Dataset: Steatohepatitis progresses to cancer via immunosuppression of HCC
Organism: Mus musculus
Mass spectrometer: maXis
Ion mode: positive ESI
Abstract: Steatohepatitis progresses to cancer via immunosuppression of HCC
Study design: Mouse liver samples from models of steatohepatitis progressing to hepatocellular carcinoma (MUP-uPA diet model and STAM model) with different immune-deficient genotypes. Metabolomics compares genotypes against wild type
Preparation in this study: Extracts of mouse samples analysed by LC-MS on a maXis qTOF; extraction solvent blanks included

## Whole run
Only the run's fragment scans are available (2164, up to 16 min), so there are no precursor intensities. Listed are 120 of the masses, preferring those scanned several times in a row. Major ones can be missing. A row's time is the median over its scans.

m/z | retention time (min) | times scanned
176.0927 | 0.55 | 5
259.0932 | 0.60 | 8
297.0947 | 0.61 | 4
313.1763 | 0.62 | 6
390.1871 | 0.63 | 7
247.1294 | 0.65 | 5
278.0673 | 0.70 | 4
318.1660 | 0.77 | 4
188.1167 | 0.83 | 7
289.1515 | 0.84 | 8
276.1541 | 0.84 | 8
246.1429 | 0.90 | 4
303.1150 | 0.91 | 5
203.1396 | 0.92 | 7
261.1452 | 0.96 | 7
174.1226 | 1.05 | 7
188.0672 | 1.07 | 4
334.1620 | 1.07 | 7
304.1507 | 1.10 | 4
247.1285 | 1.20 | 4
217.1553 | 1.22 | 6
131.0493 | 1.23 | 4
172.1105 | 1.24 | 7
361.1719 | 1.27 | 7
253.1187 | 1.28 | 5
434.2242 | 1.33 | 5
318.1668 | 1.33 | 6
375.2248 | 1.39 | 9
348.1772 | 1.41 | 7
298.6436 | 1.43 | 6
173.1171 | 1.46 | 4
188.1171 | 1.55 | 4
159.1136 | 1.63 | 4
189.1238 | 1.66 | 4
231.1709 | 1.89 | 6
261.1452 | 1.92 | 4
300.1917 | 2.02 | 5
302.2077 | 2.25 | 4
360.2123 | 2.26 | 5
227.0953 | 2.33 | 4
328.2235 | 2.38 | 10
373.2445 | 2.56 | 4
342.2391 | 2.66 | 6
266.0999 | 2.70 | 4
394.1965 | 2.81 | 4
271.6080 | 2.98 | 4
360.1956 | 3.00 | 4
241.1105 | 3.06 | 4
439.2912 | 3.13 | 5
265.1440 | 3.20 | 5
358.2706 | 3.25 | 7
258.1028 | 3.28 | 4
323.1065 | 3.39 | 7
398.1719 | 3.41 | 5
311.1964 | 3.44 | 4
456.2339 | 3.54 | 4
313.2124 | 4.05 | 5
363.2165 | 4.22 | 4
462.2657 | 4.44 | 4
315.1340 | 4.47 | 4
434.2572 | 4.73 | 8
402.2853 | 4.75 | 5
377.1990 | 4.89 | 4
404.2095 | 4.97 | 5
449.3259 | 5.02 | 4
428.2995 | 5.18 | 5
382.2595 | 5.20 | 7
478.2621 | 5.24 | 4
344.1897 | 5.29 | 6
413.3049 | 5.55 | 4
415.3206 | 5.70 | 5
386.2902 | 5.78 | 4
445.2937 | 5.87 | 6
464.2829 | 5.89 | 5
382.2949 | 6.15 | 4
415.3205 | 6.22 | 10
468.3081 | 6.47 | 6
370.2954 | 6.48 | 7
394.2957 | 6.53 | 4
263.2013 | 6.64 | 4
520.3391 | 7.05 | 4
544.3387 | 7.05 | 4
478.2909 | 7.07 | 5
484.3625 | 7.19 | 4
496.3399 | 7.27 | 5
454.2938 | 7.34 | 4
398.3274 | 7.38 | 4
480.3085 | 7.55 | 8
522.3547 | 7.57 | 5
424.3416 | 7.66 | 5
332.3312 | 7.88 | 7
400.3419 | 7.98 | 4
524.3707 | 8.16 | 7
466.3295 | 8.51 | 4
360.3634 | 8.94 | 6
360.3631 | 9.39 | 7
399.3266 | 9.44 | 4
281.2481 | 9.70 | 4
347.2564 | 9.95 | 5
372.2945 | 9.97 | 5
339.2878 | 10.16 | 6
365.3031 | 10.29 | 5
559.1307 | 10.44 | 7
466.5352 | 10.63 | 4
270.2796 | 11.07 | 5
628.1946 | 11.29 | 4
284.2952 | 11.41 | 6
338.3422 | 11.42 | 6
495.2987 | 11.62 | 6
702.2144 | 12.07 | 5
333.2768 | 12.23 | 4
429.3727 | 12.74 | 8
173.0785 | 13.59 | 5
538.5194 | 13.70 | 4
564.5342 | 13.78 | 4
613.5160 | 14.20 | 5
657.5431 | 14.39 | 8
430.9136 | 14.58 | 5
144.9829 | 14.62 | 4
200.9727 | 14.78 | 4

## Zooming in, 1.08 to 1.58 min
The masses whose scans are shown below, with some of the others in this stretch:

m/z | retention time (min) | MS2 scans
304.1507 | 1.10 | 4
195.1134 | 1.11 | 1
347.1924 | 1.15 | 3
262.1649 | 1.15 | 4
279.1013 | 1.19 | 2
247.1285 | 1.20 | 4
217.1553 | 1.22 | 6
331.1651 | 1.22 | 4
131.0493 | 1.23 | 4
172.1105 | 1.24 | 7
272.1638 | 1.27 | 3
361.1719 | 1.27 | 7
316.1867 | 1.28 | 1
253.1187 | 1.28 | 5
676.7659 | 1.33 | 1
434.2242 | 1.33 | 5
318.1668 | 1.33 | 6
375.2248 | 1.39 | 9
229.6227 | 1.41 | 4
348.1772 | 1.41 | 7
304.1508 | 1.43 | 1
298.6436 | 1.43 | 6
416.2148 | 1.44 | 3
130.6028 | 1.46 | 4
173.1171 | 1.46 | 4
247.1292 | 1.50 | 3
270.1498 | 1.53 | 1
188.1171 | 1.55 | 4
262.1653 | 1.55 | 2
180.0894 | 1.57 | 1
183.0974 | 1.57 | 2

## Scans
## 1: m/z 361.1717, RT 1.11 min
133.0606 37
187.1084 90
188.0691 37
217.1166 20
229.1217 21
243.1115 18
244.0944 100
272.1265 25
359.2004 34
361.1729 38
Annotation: Ion formula probably C14H25N4O7+.
Fragment ions:
133.0606 = C4H9N2O3+
187.1084 = C8H15N2O3+
217.1166 = C9H17N2O4+
244.0944 = C9H14N3O5+
272.1265 = C11H18N3O5+ loss of C3H7NO2
361.1729 = C14H25N4O7+ precursor
Possible structures for C14H24N4O7 [M+H]+ (probability):
9% Val-Glu-Asn, CC(C)C(N)C(=O)NC(CCC(=O)O)C(=O)NC(CC(N)=O)C(=O)O
4% CCC(NC(N)=O)C(=O)NC(CC(=O)O)C(=O)NC(C(=O)O)C(C)C (in silico)
87% none of these

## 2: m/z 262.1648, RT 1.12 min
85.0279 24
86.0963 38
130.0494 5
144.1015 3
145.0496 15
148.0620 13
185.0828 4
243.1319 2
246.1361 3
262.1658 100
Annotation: [M+H]+ of CAR 5:0;O, C12H23NO5 (rule-based lipid annotation).
Fragment ions:
85.0279 = C4H5O2+
86.0963 = C5H12N+
130.0494 = C5H8NO3+
144.1015 = C7H14NO2+
145.0496 = C6H9O4+
148.0620 = C5H10NO4+
185.0828 = C9H13O4+
246.1361 = C11H20NO5+ loss of CH4
262.1658 = C12H24NO5+ precursor

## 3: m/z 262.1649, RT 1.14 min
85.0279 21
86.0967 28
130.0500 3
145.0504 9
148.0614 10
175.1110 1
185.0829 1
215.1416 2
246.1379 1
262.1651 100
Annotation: acylcarnitine; CAR 5:0;O; C12H23NO5; [M+H]+.
Fragment ions:
85.0279 = C4H5O2+
86.0967 = C5H12N+
130.0500 = C5H8NO3+
145.0504 = C6H9O4+
148.0614 = C5H10NO4+
185.0829 = C9H13O4+
262.1651 = C12H24NO5+ precursor

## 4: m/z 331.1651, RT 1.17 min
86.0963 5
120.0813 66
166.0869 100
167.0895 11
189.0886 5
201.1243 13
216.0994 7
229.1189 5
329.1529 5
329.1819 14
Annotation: The ion is C18H23N2O4+. Likely class: Carboxylic acids and derivatives.
Fragment ions:
86.0963 = C5H12N+
120.0813 = C8H10N+
166.0869 = C9H12NO2+
189.0886 = C7H13N2O4+
201.1243 = C9H17N2O3+
229.1189 = C10H17N2O4+

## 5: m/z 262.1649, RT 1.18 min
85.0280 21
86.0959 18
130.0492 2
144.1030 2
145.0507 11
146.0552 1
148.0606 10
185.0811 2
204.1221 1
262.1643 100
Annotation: Fragments are those of a acylcarnitine. Mass fits CAR 5:0;O, C12H23NO5, as [M+H]+. Only the carbons, unsaturation and extra oxygens of the chain are known.
Fragment ions:
85.0280 = C4H5O2+
86.0959 = C5H12N+
130.0492 = C5H8NO3+
144.1030 = C7H14NO2+
145.0507 = C6H9O4+
148.0606 = C5H10NO4+
185.0811 = C9H13O4+
204.1221 = C9H18NO4+ loss of C3H6O
262.1643 = C12H24NO5+ precursor

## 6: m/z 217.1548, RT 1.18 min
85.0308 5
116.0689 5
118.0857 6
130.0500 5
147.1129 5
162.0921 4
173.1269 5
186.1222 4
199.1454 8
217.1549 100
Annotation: Ion formula probably C10H21N2O3+.

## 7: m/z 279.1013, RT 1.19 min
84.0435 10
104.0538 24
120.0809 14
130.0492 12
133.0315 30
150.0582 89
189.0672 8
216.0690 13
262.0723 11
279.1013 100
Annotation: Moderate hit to gamma-Glutamylmethionine, C(N)(CCC(O)=NC(CCSC)C(=O)O)C(=O)O; C10H18N2O5S as [M+H]+. The formula is firmer than the structure. Belongs to Carboxylic acids and derivatives.
Fragment ions:
84.0435 = C4H6NO+
104.0538 = C4H10NS+
130.0492 = C5H8NO3+
133.0315 = C5H9O2S+
150.0582 = C5H12NO2S+
216.0690 = C9H14NO3S+ loss of CH5NO2
262.0723 = C10H16NO5S+ loss of NH3
279.1013 = C10H19N2O5S+ precursor

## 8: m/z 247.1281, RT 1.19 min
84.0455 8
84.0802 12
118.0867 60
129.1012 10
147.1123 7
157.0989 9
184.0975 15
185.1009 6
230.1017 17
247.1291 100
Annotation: C10H19N2O5+; most likely C10H18N2O5 as [M+H]+. No structure assigned. Likely class: Carboxylic acids and derivatives.
Fragment ions:
84.0455 = C4H6NO+
84.0802 = C5H10N+
118.0867 = C5H12NO2+
129.1012 = C6H13N2O+
147.1123 = C6H15N2O2+
157.0989 = C7H13N2O2+ loss of C3H6O3
184.0975 = C9H14NO3+ loss of CH5NO2
230.1017 = C10H16NO5+ loss of NH3
247.1291 = C10H19N2O5+ precursor
Possible structures for C10H18N2O5 [M+H]+ (probability):
19% gamma-glutamylvaline, CC(C)C(NC(=O)CCC(N)C(=O)O)C(=O)O
7% 2-amino-5-[[(1S)-1-carboxybutyl]amino]-5-oxopentanoic acid, CCCC(NC(=O)CCC(N)C(=O)O)C(=O)O
74% none of these

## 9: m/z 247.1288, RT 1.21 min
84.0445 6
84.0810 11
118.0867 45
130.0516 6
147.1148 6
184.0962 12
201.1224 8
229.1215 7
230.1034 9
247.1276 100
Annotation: C10H19N2O5+; most likely C10H18N2O5 as [M+H]+. No structure assigned. Likely class: Carboxylic acids and derivatives.
Fragment ions:
84.0445 = C4H6NO+
84.0810 = C5H10N+
118.0867 = C5H12NO2+
130.0516 = C5H8NO3+
147.1148 = C6H15N2O2+
184.0962 = C9H14NO3+ loss of CH5NO2
201.1224 = C9H17N2O3+ loss of CH2O2
230.1034 = C10H16NO5+ loss of NH3
247.1276 = C10H19N2O5+ precursor
Possible structures for C10H18N2O5 [M+H]+ (probability):
19% gamma-glutamylvaline, CC(C)C(NC(=O)CCC(N)C(=O)O)C(=O)O
6% 2-amino-5-[[(1S)-1-carboxybutyl]amino]-5-oxopentanoic acid, CCCC(NC(=O)CCC(N)C(=O)O)C(=O)O
75% none of these

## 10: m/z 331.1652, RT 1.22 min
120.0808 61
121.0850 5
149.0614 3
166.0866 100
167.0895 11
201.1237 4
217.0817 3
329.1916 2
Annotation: The ion is C18H23N2O4+. Likely class: Carboxylic acids and derivatives.
Fragment ions:
120.0808 = C8H10N+
166.0866 = C9H12NO2+
201.1237 = C9H17N2O3+

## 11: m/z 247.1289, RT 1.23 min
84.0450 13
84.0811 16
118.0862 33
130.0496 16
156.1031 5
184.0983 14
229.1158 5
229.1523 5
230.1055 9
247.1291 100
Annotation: C10H19N2O5+; most likely C10H18N2O5 as [M+H]+. No structure assigned. Likely class: Carboxylic acids and derivatives.
Fragment ions:
84.0450 = C4H6NO+
84.0811 = C5H10N+
118.0862 = C5H12NO2+
130.0496 = C5H8NO3+
156.1031 = C8H14NO2+ loss of C2H5NO3
184.0983 = C9H14NO3+ loss of CH5NO2
247.1291 = C10H19N2O5+ precursor
Possible structures for C10H18N2O5 [M+H]+ (probability):
25% gamma-glutamylvaline, CC(C)C(NC(=O)CCC(N)C(=O)O)C(=O)O
8% 2-amino-5-[[(1S)-1-carboxybutyl]amino]-5-oxopentanoic acid, CCCC(NC(=O)CCC(N)C(=O)O)C(=O)O
67% none of these

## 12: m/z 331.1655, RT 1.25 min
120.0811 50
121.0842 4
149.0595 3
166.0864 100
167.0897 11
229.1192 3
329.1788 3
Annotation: The ion is C18H23N2O4+. Likely class: Carboxylic acids and derivatives.
Fragment ions:
120.0811 = C8H10N+
166.0864 = C9H12NO2+

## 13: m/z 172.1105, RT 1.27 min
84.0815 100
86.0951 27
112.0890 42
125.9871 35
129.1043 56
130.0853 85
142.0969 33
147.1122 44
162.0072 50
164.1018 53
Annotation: Neutral losses: HNCO to 129.1043, C2H4O2 to 112.0890. Fragments with one fitting formula: 84.0815 C5H10N+. Possible markers: 84.0815 (lysine or pipecolate immonium).

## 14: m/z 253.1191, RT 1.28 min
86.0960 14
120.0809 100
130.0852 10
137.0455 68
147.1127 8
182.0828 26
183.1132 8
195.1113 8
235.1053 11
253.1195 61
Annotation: Ion formula probably C12H17N2O4+. Likely class: Carboxylic acids and derivatives.
Fragment ions:
86.0960 = C5H12N+
120.0809 = C8H10N+
130.0852 = C6H12NO2+
182.0828 = C9H12NO3+ loss of C3H5NO
183.1132 = C9H15N2O2+ loss of C3H2O2
195.1113 = C10H15N2O2+ loss of C2H2O2
253.1195 = C12H17N2O4+ precursor

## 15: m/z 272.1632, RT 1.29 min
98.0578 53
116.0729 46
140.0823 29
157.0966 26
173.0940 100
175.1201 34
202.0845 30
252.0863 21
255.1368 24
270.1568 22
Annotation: C12H22N3O4+; most likely C12H21N3O4 as [M+H]+. No structure assigned. This scan alone may not settle the call.
Fragment ions:
140.0823 = C6H10N3O+
157.0966 = C7H13N2O2+
173.0940 = C7H13N2O3+ loss of C5H9NO
202.0845 = C7H12N3O4+ loss of C5H10
255.1368 = C12H19N2O4+ loss of NH3

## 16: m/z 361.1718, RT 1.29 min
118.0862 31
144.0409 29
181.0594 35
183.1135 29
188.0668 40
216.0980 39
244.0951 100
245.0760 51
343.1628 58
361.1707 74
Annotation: Ion formula probably C14H25N4O7+.
Fragment ions:
118.0862 = C5H12NO2+
144.0409 = C4H6N3O3+
181.0594 = C8H9N2O3+
183.1135 = C9H15N2O2+
188.0668 = C6H10N3O4+
216.0980 = C8H14N3O4+
245.0760 = C9H13N2O6+
343.1628 = C14H23N4O6+ loss of H2O
361.1707 = C14H25N4O7+ precursor
Possible structures for C14H24N4O7 [M+H]+ (probability):
4% Val-Glu-Asn, CC(C)C(N)C(=O)NC(CCC(=O)O)C(=O)NC(CC(N)=O)C(=O)O
3% CC(NC(N)=O)C(=O)NC(CCC(=O)O)C(=O)NC(C(=O)O)C(C)C (in silico)
3% Asp-Gln-Val, CC(C)C(NC(=O)C(CCC(N)=O)NC(=O)C(N)CC(=O)O)C(=O)O
90% none of these

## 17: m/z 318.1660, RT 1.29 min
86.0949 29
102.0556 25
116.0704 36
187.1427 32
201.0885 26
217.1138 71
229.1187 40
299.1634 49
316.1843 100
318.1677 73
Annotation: Ion formula probably C13H24N3O6+. This scan alone may not settle the call.

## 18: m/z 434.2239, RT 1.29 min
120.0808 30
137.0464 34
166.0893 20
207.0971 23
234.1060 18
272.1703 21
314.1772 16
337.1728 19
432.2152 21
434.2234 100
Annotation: Neutral losses: C6H10O5 to 272.1703.

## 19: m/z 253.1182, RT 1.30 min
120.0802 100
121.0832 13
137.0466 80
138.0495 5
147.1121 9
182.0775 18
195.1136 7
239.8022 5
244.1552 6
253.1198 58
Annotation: C12H17N2O4+; most likely C12H16N2O4 as [M+H]+. No structure assigned.
Fragment ions:
120.0802 = C8H10N+
195.1136 = C10H15N2O2+ loss of C2H2O2
253.1198 = C12H17N2O4+ precursor
Possible structures for C12H16N2O4 [M+H]+ (probability):
29% H-Phe-Ser-OH, NC(Cc1ccccc1)C(=O)NC(CO)C(=O)O
71% none of these

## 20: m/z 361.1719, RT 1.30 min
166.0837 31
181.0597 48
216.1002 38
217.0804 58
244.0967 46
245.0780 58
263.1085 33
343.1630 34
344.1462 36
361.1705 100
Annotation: Neutral losses: NH3 to 344.1462, H2O to 343.1630.

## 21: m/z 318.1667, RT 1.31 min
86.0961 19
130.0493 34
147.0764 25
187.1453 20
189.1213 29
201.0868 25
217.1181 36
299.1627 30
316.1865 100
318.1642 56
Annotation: Ion formula probably C13H24N3O6+. This scan alone may not settle the call.
Fragment ions:
86.0961 = C5H12N+
130.0493 = C5H8NO3+
147.0764 = C5H11N2O3+
187.1453 = C9H19N2O2+
201.0868 = C8H13N2O4+
217.1181 = C9H17N2O4+
318.1642 = C13H24N3O6+ precursor
Possible structures for C13H23N3O6 [M+H]+ (probability):
14% Val-Glu-Ala, CC(NC(=O)C(CCC(=O)O)NC(=O)C(N)C(C)C)C(=O)O
86% none of these

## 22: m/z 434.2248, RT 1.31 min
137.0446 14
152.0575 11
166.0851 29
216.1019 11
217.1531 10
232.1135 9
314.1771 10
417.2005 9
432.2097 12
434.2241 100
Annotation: Neutral losses: NH3 to 417.2005.

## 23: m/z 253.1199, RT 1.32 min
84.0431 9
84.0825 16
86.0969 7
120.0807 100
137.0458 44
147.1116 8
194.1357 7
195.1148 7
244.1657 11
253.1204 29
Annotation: C12H17N2O4+; most likely C12H16N2O4 as [M+H]+. No structure assigned. This scan alone may not settle the call.
Fragment ions:
84.0431 = C4H6NO+
84.0825 = C5H10N+
86.0969 = C5H12N+
120.0807 = C8H10N+
195.1148 = C10H15N2O2+ loss of C2H2O2
253.1204 = C12H17N2O4+ precursor
Possible structures for C12H16N2O4 [M+H]+ (probability):
19% H-Phe-Ser-OH, NC(Cc1ccccc1)C(=O)NC(CO)C(=O)O
81% none of these

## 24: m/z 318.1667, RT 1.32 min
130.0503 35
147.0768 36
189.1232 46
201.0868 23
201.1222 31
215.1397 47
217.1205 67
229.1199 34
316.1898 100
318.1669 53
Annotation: C13H24N3O6+; most likely C13H23N3O6 as [M+H]+. No structure assigned. This scan alone may not settle the call.
Fragment ions:
130.0503 = C5H8NO3+
147.0768 = C5H11N2O3+
189.1232 = C8H17N2O3+
201.0868 = C8H13N2O4+
201.1222 = C9H17N2O3+
215.1397 = C10H19N2O3+
217.1205 = C9H17N2O4+
229.1199 = C10H17N2O4+ loss of C3H7NO2
318.1669 = C13H24N3O6+ precursor

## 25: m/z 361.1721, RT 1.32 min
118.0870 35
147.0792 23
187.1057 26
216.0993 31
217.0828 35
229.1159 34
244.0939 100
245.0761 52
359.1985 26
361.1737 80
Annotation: Fragments with one fitting formula: 118.0870 C5H12NO2+.

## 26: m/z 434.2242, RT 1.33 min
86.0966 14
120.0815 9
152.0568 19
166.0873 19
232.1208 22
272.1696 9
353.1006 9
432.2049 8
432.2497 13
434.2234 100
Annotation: Neutral losses: C6H10O5 to 272.1696. Fragments with one fitting formula: 120.0815 C8H10N+, 86.0966 C5H12N+. Possible markers: 120.0815 (phenylalanine immonium), 86.0966 (leucine or isoleucine immonium).

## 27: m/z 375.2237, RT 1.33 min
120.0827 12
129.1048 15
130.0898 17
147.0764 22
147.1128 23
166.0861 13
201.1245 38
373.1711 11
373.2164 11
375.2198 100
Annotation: No annotation.

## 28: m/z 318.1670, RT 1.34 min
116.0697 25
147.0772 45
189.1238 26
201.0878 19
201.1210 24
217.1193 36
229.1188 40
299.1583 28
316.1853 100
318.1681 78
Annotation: Ion formula probably C13H24N3O6+. This scan alone may not settle the call.
Fragment ions:
116.0697 = C5H10NO2+
147.0772 = C5H11N2O3+
189.1238 = C8H17N2O3+
201.0878 = C8H13N2O4+
217.1193 = C9H17N2O4+
229.1188 = C10H17N2O4+ loss of C3H7NO2
318.1681 = C13H24N3O6+ precursor
Possible structures for C13H23N3O6 [M+H]+ (probability):
14% Val-Glu-Ala, CC(NC(=O)C(CCC(=O)O)NC(=O)C(N)C(C)C)C(=O)O
86% none of these

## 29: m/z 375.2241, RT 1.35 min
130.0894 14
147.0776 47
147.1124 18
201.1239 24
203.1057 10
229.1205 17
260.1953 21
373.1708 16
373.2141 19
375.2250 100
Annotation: Ion formula probably C16H31N4O6+. The call may need more than this one scan.
Fragment ions:
147.0776 = C5H11N2O3+
147.1124 = C6H15N2O2+
201.1239 = C9H17N2O3+
260.1953 = C12H26N3O3+
375.2250 = C16H31N4O6+ precursor

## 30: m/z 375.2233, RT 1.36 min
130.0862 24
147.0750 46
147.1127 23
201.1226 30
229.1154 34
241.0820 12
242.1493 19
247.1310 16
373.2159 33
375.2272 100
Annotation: Fragments with one fitting formula: 147.0750 C5H11N2O3+.

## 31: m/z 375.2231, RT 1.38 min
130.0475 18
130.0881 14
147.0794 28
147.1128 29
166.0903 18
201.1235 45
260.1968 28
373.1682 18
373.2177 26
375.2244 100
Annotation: Fragments with one fitting formula: 130.0881 C6H12NO2+.

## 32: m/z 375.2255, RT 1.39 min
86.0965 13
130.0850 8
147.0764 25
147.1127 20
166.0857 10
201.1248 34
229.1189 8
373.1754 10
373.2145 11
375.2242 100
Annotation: Fragments with one fitting formula: 86.0965 C5H12N+. Possible markers: 86.0965 (leucine or isoleucine immonium). Ranked ion formulas (unconfirmed): C21H31N2O4+ 0.35.

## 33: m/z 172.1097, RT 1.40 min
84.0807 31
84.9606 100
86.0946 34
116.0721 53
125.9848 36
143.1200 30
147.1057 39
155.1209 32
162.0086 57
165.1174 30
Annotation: Fragments with one fitting formula: 116.0721 C5H10NO2+, 84.0807 C5H10N+. Possible markers: 84.0807 (lysine or pipecolate immonium).

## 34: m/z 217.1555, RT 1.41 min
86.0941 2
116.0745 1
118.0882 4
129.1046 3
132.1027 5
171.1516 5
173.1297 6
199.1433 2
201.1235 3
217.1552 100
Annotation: The ion is C10H21N2O3+. This scan alone may not settle the call.
Fragment ions:
118.0882 = C5H12NO2+ loss of C5H9NO
132.1027 = C6H14NO2+ loss of C4H7NO
173.1297 = C8H17N2O2+ loss of C2H4O
199.1433 = C10H19N2O2+ loss of H2O
201.1235 = C9H17N2O3+ loss of CH4
217.1552 = C10H21N2O3+ precursor

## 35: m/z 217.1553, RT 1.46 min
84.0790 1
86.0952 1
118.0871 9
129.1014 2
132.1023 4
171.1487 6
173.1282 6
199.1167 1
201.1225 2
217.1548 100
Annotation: C10H21N2O3+; most likely C10H20N2O3 as [M+H]+. No structure assigned. Likely class: Carboxylic acids and derivatives.
Fragment ions:
86.0952 = C5H12N+
118.0871 = C5H12NO2+ loss of C5H9NO
129.1014 = C6H13N2O+ loss of C4H8O2
132.1023 = C6H14NO2+ loss of C4H7NO
171.1487 = C9H19N2O+ loss of CH2O2
173.1282 = C8H17N2O2+ loss of C2H4O
201.1225 = C9H17N2O3+ loss of CH4
217.1548 = C10H21N2O3+ precursor

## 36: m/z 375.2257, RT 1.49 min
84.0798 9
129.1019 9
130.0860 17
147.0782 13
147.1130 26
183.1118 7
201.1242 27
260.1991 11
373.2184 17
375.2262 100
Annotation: Ion formula probably C16H31N4O6+. The call may need more than this one scan.
Fragment ions:
84.0798 = C5H10N+
129.1019 = C6H13N2O+
130.0860 = C6H12NO2+
147.0782 = C5H11N2O3+
147.1130 = C6H15N2O2+
183.1118 = C9H15N2O2+
201.1242 = C9H17N2O3+
260.1991 = C12H26N3O3+
375.2262 = C16H31N4O6+ precursor

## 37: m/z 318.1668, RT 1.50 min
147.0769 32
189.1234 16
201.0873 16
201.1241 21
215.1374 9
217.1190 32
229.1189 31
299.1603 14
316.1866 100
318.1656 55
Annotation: C13H24N3O6+; most likely C13H23N3O6 as [M+H]+. No structure assigned. This scan alone may not settle the call.
Fragment ions:
147.0769 = C5H11N2O3+
189.1234 = C8H17N2O3+
201.0873 = C8H13N2O4+
201.1241 = C9H17N2O3+
215.1374 = C10H19N2O3+
217.1190 = C9H17N2O4+
229.1189 = C10H17N2O4+ loss of C3H7NO2
318.1656 = C13H24N3O6+ precursor

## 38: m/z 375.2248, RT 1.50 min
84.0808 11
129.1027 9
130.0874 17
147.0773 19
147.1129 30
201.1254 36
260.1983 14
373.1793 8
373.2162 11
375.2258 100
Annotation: Ion formula probably C16H31N4O6+. The call may need more than this one scan.
Fragment ions:
84.0808 = C5H10N+
129.1027 = C6H13N2O+
130.0874 = C6H12NO2+
147.0773 = C5H11N2O3+
147.1129 = C6H15N2O2+
201.1254 = C9H17N2O3+
260.1983 = C12H26N3O3+
375.2258 = C16H31N4O6+ precursor

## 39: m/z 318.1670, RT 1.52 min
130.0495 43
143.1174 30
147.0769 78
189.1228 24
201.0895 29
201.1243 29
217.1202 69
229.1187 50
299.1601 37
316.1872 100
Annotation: Neutral losses: C5H7NO3 to 189.1228.

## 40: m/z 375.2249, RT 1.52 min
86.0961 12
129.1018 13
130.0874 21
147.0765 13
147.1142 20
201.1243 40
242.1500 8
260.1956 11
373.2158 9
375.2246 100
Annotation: Ion formula probably C16H31N4O6+. The call may need more than this one scan.
Fragment ions:
86.0961 = C5H12N+
129.1018 = C6H13N2O+
130.0874 = C6H12NO2+
147.0765 = C5H11N2O3+
147.1142 = C6H15N2O2+
201.1243 = C9H17N2O3+
242.1500 = C11H20N3O3+
260.1956 = C12H26N3O3+
375.2246 = C16H31N4O6+ precursor

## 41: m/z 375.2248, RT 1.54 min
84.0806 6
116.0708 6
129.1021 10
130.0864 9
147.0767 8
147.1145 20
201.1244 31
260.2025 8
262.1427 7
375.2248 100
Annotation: Ion formula probably C16H31N4O6+. The call may need more than this one scan.
Fragment ions:
84.0806 = C5H10N+
116.0708 = C5H10NO2+
129.1021 = C6H13N2O+
130.0864 = C6H12NO2+
147.0767 = C5H11N2O3+
147.1145 = C6H15N2O2+
201.1244 = C9H17N2O3+
375.2248 = C16H31N4O6+ precursor

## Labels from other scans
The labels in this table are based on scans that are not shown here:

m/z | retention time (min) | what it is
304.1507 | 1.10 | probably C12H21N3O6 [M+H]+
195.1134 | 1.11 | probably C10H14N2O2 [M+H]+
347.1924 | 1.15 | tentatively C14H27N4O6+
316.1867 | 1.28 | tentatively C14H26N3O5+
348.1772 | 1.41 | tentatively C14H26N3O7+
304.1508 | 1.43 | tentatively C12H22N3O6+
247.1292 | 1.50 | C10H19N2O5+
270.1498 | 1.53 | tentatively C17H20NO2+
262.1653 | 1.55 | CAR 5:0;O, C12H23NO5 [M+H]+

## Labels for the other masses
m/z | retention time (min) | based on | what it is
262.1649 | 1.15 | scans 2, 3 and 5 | CAR 5:0;O, C12H23NO5 [M+H]+
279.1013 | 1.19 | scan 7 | tentatively gamma-Glutamylmethionine or an isomer, C10H18N2O5S [M+H]+
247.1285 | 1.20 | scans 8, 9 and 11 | probably C10H18N2O5 [M+H]+
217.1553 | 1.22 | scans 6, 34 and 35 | probably C10H20N2O3 [M+H]+
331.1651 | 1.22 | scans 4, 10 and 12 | C18H23N2O4+
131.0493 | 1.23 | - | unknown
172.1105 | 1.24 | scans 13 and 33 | unknown
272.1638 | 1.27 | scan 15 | probably C12H21N3O4 [M+H]+
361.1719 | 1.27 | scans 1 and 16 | tentatively C14H25N4O7+
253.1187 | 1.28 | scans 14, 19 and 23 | probably C12H16N2O4 [M+H]+
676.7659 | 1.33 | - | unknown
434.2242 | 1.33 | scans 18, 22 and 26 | unknown
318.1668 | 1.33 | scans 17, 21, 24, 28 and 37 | probably C13H23N3O6 [M+H]+
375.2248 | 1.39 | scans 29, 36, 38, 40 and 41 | tentatively C16H31N4O6+
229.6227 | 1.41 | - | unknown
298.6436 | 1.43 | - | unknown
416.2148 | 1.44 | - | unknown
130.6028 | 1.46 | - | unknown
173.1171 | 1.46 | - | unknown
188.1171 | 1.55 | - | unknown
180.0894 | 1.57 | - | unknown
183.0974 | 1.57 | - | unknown